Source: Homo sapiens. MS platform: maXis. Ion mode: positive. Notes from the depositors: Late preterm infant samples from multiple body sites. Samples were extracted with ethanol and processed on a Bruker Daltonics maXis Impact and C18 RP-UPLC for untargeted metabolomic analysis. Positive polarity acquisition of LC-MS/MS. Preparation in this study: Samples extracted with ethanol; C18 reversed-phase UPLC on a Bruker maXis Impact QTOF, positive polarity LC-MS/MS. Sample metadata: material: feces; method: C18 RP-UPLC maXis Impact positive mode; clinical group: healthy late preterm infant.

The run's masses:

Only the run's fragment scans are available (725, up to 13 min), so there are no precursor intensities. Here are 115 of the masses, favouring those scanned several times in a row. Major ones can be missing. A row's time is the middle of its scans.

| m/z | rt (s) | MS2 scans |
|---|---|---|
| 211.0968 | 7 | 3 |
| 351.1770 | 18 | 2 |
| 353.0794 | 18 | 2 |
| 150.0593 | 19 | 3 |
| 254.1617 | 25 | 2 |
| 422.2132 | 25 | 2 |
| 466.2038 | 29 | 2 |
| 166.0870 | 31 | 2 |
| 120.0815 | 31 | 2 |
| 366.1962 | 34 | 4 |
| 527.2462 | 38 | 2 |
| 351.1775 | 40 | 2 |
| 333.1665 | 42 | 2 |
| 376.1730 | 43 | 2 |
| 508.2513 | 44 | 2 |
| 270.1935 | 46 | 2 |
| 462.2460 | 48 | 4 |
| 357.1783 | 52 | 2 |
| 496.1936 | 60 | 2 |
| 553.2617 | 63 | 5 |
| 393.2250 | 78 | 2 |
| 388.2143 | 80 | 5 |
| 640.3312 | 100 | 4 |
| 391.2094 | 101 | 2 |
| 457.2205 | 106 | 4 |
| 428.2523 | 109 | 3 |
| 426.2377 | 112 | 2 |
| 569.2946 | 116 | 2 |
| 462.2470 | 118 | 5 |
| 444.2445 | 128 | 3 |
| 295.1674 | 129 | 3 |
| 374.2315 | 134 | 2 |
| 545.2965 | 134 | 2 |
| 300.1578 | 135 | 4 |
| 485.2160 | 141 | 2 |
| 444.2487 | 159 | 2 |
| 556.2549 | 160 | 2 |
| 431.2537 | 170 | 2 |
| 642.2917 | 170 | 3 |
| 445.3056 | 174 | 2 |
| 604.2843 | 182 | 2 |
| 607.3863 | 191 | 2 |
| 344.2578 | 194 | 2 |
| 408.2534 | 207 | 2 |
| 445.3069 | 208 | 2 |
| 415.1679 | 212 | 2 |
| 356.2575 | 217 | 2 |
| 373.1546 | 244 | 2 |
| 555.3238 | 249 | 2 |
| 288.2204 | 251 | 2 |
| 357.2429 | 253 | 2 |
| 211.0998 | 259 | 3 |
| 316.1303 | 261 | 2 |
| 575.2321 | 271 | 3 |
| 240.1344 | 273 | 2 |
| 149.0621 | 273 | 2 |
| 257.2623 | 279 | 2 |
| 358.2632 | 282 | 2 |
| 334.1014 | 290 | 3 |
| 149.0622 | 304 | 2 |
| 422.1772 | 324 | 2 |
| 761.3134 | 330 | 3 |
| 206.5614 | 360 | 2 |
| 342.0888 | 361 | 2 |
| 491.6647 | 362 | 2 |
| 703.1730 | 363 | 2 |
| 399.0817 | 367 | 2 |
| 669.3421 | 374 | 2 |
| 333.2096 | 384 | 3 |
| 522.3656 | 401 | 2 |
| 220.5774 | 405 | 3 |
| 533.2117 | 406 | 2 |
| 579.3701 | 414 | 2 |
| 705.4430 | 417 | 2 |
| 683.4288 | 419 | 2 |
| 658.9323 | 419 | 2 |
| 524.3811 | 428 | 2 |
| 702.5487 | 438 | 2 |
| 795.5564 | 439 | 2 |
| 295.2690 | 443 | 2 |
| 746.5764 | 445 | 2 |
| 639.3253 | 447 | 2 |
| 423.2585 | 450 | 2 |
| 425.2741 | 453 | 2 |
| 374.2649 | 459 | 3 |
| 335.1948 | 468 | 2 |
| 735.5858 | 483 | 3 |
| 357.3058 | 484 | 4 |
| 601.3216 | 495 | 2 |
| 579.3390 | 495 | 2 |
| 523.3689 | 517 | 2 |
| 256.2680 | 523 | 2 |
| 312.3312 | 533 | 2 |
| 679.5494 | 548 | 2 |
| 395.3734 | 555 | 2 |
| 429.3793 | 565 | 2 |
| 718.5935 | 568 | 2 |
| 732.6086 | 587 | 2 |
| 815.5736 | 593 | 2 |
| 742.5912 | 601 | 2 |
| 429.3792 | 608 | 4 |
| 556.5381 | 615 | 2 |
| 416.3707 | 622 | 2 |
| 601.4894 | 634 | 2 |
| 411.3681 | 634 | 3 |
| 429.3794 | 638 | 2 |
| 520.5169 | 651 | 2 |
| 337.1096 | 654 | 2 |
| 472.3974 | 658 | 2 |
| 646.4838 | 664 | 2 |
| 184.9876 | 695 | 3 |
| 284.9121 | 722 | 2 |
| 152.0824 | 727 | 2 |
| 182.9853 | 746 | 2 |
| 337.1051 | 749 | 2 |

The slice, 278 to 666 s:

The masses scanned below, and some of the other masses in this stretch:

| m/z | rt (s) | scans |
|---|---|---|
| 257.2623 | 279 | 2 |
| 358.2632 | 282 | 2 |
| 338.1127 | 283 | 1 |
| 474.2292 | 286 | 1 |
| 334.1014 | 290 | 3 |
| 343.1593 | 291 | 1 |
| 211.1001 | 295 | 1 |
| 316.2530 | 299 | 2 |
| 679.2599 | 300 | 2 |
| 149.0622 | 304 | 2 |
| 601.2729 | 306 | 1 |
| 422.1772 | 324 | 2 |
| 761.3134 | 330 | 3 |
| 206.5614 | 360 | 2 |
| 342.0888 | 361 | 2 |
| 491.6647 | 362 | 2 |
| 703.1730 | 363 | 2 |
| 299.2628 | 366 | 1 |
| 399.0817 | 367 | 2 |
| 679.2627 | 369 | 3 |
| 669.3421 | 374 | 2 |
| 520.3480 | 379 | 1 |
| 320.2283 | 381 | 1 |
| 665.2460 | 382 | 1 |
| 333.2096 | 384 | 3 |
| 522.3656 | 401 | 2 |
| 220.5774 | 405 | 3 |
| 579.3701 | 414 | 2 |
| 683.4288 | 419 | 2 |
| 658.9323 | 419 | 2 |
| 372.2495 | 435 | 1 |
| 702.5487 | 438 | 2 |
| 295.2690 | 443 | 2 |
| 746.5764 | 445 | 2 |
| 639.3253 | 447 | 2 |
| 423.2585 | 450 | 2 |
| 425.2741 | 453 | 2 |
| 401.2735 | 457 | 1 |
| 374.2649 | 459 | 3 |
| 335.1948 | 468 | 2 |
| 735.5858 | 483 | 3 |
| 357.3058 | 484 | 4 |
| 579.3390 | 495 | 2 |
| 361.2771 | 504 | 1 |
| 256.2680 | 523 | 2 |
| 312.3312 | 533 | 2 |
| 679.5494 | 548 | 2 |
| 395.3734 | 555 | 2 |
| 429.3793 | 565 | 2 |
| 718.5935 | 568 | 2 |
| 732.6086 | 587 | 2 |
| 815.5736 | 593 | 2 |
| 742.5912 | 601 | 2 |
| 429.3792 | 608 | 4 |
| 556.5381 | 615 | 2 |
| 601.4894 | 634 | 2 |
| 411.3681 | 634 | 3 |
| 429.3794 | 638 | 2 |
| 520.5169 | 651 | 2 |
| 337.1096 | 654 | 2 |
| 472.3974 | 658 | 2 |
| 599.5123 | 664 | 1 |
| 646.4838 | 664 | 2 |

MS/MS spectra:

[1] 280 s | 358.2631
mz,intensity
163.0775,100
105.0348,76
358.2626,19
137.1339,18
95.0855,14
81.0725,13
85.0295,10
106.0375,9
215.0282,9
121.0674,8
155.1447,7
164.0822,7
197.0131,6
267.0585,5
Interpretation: Composition C19H36NO5+; not identified further. This scan alone may not settle the call. Estimated probability 0.94.
Peaks:
  85.0295 C4H5O2+
  95.0855 C7H11+
  105.0348 C7H5O+
  137.1339 C10H17+
  155.1447 C10H19O+
  163.0775 C10H11O2+
  358.2626 precursor

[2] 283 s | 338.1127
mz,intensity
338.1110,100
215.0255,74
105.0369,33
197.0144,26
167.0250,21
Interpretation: Tentative composition C18H18NaO5+. The selected precursor is its M+1 isotope peak.

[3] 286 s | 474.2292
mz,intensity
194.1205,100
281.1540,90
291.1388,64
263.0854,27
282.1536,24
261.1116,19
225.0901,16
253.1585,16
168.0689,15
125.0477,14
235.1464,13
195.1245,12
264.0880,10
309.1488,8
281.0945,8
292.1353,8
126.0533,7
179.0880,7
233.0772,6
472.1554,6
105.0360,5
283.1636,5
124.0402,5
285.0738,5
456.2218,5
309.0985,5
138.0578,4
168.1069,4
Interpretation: Tentative formulas, best first: C24H37NNaO5S+, score 0.13.

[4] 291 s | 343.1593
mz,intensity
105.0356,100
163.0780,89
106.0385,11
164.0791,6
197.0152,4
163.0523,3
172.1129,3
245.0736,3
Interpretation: Tentative composition C20H24ClN2O+. This scan alone may not settle the call. Estimated probability 0.64.

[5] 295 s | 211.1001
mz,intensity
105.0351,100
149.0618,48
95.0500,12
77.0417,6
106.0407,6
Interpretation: Tentative formulas, best first: C8H19O4S+, score 0.64. Top candidate: [M+H]+ of C8H18O4S. Under C8H19O4S+: assigned ions: 149.0618 C6H13O2S+, 95.0500 C6H7O+, 77.0417 C3H9S+.

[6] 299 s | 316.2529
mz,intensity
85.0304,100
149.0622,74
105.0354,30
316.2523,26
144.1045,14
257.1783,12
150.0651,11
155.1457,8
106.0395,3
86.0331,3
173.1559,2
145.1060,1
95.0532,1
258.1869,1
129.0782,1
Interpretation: Neutral losses: C3H9N to 257.1783. Small ions: 85.0304 C4H5O2+.

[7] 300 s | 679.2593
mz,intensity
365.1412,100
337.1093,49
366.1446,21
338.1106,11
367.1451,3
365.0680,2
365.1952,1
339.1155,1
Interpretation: Tentative formulas, best first: C33H43O15+, score 0.47; C31H44NaO15+, score 0.10.

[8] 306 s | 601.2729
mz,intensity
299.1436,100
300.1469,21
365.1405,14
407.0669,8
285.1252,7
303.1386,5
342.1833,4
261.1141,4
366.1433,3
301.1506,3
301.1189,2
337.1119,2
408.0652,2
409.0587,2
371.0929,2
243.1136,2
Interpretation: Ion C33H37N4O7+, likely [M+H]+ of C33H36N4O7; structure open. Estimated probability 0.73. Class: Tetrapyrroles and derivatives.
Peaks:
  299.1436 C22H19O+
  303.1386 C21H19O2+
  407.0669 C19H11N4O7+
Candidates for C33H36N4O7 [M+H]+, with the chance of each:
  C=CC1=C(C)C(=Cc2[nH]c(Cc3[nH]c(C=C4NC(=O)C(C)=C4C=C)c(C)c3CCC(=O)O)c(CCC(=O)O)c2C)[NH+]([O-])C1=O, p=0.10
  C=CC1=C(C)C(=Cc2[nH]c(Cc3[nH]c(C=C4NC(=O)C(C)=C4C4CO4)c(C)c3CCC(=O)O)c(CCC(=O)O)c2C)NC1=O (in silico), p=0.07
  C=CC1=C(C)C(=O)NC1=Cc1[nH]c(Cc2[nH]c(C=C3NC(=O)C(C4CO4)=C3C)c(C)c2CCC(=O)O)c(CCC(=O)O)c1C (in silico), p=0.03
  other, p=0.80

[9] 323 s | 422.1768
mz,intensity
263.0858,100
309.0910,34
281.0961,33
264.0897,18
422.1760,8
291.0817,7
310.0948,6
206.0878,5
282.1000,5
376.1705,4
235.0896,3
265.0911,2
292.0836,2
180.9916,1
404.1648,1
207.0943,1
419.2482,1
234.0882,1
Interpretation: Ion C23H24N3O5+, likely [M+H]+ of C23H23N3O5; structure open. Estimated probability 0.90.
Peaks:
  263.0858 C21H11+
  281.0961 C21H13O+
  376.1705 C22H22N3O3+ (CH2O2 lost)
  422.1760 precursor
Candidates for C23H23N3O5 [M+H]+, with the chance of each:
  CC(C)CC(NC(=O)c1cc2c([nH]c3ccccc32)c(-c2ccc(CO)o2)n1)C(=O)O (in silico), p=0.11
  CCC(C)C(NC(=O)c1cc2c([nH]c3ccccc32)c(-c2ccc(CO)o2)n1)C(=O)O (in silico), p=0.08
  other, p=0.81

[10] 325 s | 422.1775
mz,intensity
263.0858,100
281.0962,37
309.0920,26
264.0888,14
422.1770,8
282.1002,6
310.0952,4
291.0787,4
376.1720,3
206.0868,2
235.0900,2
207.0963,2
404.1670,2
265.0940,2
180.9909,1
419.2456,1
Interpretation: Tentative formulas, best first: C21H29NO6P+, score 0.17.

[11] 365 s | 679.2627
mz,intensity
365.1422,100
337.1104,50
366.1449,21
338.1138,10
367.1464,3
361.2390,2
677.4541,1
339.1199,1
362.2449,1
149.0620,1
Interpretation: Tentative formulas, best first: C33H43O15+, score 0.31.

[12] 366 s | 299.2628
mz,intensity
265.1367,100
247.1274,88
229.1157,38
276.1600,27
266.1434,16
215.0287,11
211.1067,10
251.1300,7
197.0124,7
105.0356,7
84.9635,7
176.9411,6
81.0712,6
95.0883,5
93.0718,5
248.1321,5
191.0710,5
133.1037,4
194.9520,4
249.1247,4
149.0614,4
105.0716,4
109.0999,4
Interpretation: Small ions: 93.0718 C7H9+, 81.0712 C6H9+.

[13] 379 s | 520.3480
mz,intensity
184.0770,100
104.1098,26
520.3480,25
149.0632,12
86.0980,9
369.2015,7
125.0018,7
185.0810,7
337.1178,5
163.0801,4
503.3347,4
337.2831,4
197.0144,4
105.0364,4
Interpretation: Ion C26H51NO7P+, likely [M+H]+ of C26H50NO7P; structure open. Estimated probability 0.94.
Peaks:
  86.0980 C5H12N+
  125.0018 C2H6O4P+
  184.0770 C12H10NO+
  369.2015 C16H34O7P+

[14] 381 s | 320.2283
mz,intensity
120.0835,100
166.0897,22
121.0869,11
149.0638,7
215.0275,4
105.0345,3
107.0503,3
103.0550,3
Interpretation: Tentative formulas, best first: C16H34NO3S+, score 0.09.

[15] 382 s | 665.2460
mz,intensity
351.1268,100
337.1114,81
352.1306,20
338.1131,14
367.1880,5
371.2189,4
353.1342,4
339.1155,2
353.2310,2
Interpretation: Tentative formulas, best first: C32H41O15+, score 0.41.

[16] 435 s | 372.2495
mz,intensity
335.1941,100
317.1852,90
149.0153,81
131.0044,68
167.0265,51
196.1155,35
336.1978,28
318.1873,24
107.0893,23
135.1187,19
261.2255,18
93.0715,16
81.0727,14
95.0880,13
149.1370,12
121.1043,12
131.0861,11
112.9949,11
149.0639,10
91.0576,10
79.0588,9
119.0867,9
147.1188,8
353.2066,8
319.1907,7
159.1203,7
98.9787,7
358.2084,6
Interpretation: Small ions: 135.1187 C10H15+, 93.0715 C7H9+.

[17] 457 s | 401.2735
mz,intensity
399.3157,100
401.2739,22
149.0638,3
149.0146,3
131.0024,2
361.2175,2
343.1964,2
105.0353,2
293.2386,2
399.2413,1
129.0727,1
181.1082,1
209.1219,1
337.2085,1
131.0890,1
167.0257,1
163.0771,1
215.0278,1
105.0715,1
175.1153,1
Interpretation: Tentative composition C22H38N2NaO3+. This ion alone may not settle the call. Some main peaks are unassigned, so the spectrum may be mixed.

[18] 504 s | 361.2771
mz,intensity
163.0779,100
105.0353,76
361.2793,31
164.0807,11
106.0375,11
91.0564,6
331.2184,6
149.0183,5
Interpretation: Tentative formulas, best first: C20H41O3S+, score 0.17.

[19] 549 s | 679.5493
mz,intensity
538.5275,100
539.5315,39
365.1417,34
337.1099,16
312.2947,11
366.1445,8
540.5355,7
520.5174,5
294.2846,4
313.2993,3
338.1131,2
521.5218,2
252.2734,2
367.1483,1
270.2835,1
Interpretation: Ion C36H76N2O7P+, likely [M+H]+ of C36H75N2O7P; structure open. Estimated probability 0.92. Class: Organic phosphoric acids and derivatives.

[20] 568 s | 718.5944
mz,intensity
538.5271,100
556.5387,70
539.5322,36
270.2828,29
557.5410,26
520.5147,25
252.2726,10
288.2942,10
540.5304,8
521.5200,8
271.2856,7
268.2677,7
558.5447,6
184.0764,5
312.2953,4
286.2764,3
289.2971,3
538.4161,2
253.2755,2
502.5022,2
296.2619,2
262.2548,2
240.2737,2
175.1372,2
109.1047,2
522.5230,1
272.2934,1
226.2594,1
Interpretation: Ion C40H80NO9+, likely [M+H]+ of C40H79NO9; structure open. Estimated probability 0.92.
Peaks:
  184.0764 C12H10NO+
  270.2828 C17H36NO+
  520.5147 C34H66NO2+

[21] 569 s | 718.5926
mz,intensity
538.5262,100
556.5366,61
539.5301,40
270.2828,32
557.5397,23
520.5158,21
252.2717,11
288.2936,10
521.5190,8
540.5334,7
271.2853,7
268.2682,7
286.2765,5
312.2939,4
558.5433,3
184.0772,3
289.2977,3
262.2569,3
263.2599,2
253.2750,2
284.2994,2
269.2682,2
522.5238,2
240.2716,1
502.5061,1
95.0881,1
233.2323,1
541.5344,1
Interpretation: Ion C40H80NO9+, likely [M+H]+ of C40H79NO9; structure open. Estimated probability 0.97.
Peaks:
  252.2717 C17H34N+
  270.2828 C17H36NO+
  286.2765 C17H36NO2+
  288.2936 C17H38NO2+
  520.5158 C34H66NO2+
  538.5262 C34H68NO3+
  556.5366 C34H70NO4+

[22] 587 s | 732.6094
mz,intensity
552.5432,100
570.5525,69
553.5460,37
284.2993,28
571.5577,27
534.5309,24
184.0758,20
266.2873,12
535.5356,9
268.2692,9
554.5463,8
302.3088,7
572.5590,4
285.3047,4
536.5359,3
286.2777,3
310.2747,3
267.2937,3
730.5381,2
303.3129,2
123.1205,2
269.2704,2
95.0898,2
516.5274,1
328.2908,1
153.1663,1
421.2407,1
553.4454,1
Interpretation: Ion C41H82NO9+, likely [M+H]+ of C41H81NO9; structure open. Estimated probability 0.99.
Peaks:
  184.0758 C12H10NO+
  266.2873 C18H36N+
  302.3088 C18H40NO2+
  534.5309 C35H68NO2+
  570.5525 C35H72NO4+

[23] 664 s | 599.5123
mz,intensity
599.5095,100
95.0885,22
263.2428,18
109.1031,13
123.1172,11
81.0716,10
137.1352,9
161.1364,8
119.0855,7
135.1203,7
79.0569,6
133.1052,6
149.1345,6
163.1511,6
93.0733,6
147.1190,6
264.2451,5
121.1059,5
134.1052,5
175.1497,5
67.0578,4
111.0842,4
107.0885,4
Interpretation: Small ions: 149.1345 C11H17+, 109.1031 C8H13+, 81.0716 C6H9+.

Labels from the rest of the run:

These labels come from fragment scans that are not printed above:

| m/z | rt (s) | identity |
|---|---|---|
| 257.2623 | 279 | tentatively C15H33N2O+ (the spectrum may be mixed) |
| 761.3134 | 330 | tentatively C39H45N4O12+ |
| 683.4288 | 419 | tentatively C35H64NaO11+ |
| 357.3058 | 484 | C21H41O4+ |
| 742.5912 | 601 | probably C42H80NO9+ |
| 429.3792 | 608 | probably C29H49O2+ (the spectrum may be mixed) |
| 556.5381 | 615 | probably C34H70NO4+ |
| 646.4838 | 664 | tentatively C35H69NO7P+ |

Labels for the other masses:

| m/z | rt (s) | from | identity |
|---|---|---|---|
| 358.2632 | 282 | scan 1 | probably C19H36NO5+ |
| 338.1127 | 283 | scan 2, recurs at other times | perhaps an isotope peak of C18H18NaO5+ (perhaps background, or a peak's tail) |
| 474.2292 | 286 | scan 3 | unknown |
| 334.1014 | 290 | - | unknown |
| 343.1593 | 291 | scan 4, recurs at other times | tentatively C20H24ClN2O+ (perhaps background, or a peak's tail) |
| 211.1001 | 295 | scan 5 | unknown |
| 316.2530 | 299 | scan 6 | unknown |
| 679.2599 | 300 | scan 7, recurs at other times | unknown (perhaps background, or a peak's tail) |
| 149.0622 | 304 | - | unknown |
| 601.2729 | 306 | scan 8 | probably C33H36N4O7 [M+H]+ |
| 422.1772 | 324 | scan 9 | probably C23H23N3O5 [M+H]+ |
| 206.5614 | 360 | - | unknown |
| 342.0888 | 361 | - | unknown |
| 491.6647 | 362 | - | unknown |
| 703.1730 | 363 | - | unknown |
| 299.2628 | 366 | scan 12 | unknown |
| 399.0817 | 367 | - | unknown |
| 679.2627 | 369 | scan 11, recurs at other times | unknown (perhaps background, or a peak's tail) |
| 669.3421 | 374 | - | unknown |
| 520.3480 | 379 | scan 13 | probably C26H50NO7P [M+H]+ |
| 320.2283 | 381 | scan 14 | unknown |
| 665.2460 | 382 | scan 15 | unknown |
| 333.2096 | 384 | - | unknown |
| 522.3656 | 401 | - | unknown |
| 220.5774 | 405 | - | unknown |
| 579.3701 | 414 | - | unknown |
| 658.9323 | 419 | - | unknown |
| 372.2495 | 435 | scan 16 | unknown |
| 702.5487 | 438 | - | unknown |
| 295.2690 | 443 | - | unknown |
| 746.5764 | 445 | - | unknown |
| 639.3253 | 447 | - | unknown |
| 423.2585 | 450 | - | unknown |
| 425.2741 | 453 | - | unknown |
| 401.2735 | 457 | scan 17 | tentatively C22H38N2NaO3+ (the spectrum may be mixed) |
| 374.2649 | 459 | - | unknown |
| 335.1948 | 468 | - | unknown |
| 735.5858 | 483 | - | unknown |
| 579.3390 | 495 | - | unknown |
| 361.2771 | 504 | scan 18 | unknown |
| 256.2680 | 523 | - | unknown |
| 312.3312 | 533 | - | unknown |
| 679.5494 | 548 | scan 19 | probably C36H75N2O7P [M+H]+ |
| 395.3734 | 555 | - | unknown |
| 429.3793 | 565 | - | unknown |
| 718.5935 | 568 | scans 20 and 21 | probably C40H79NO9 [M+H]+ |
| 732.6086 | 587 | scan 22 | probably C41H81NO9 [M+H]+ |
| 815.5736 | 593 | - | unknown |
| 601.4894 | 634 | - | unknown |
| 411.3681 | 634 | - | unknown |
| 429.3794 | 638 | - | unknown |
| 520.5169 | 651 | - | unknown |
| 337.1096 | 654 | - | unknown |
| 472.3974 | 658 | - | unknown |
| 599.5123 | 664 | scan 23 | unknown |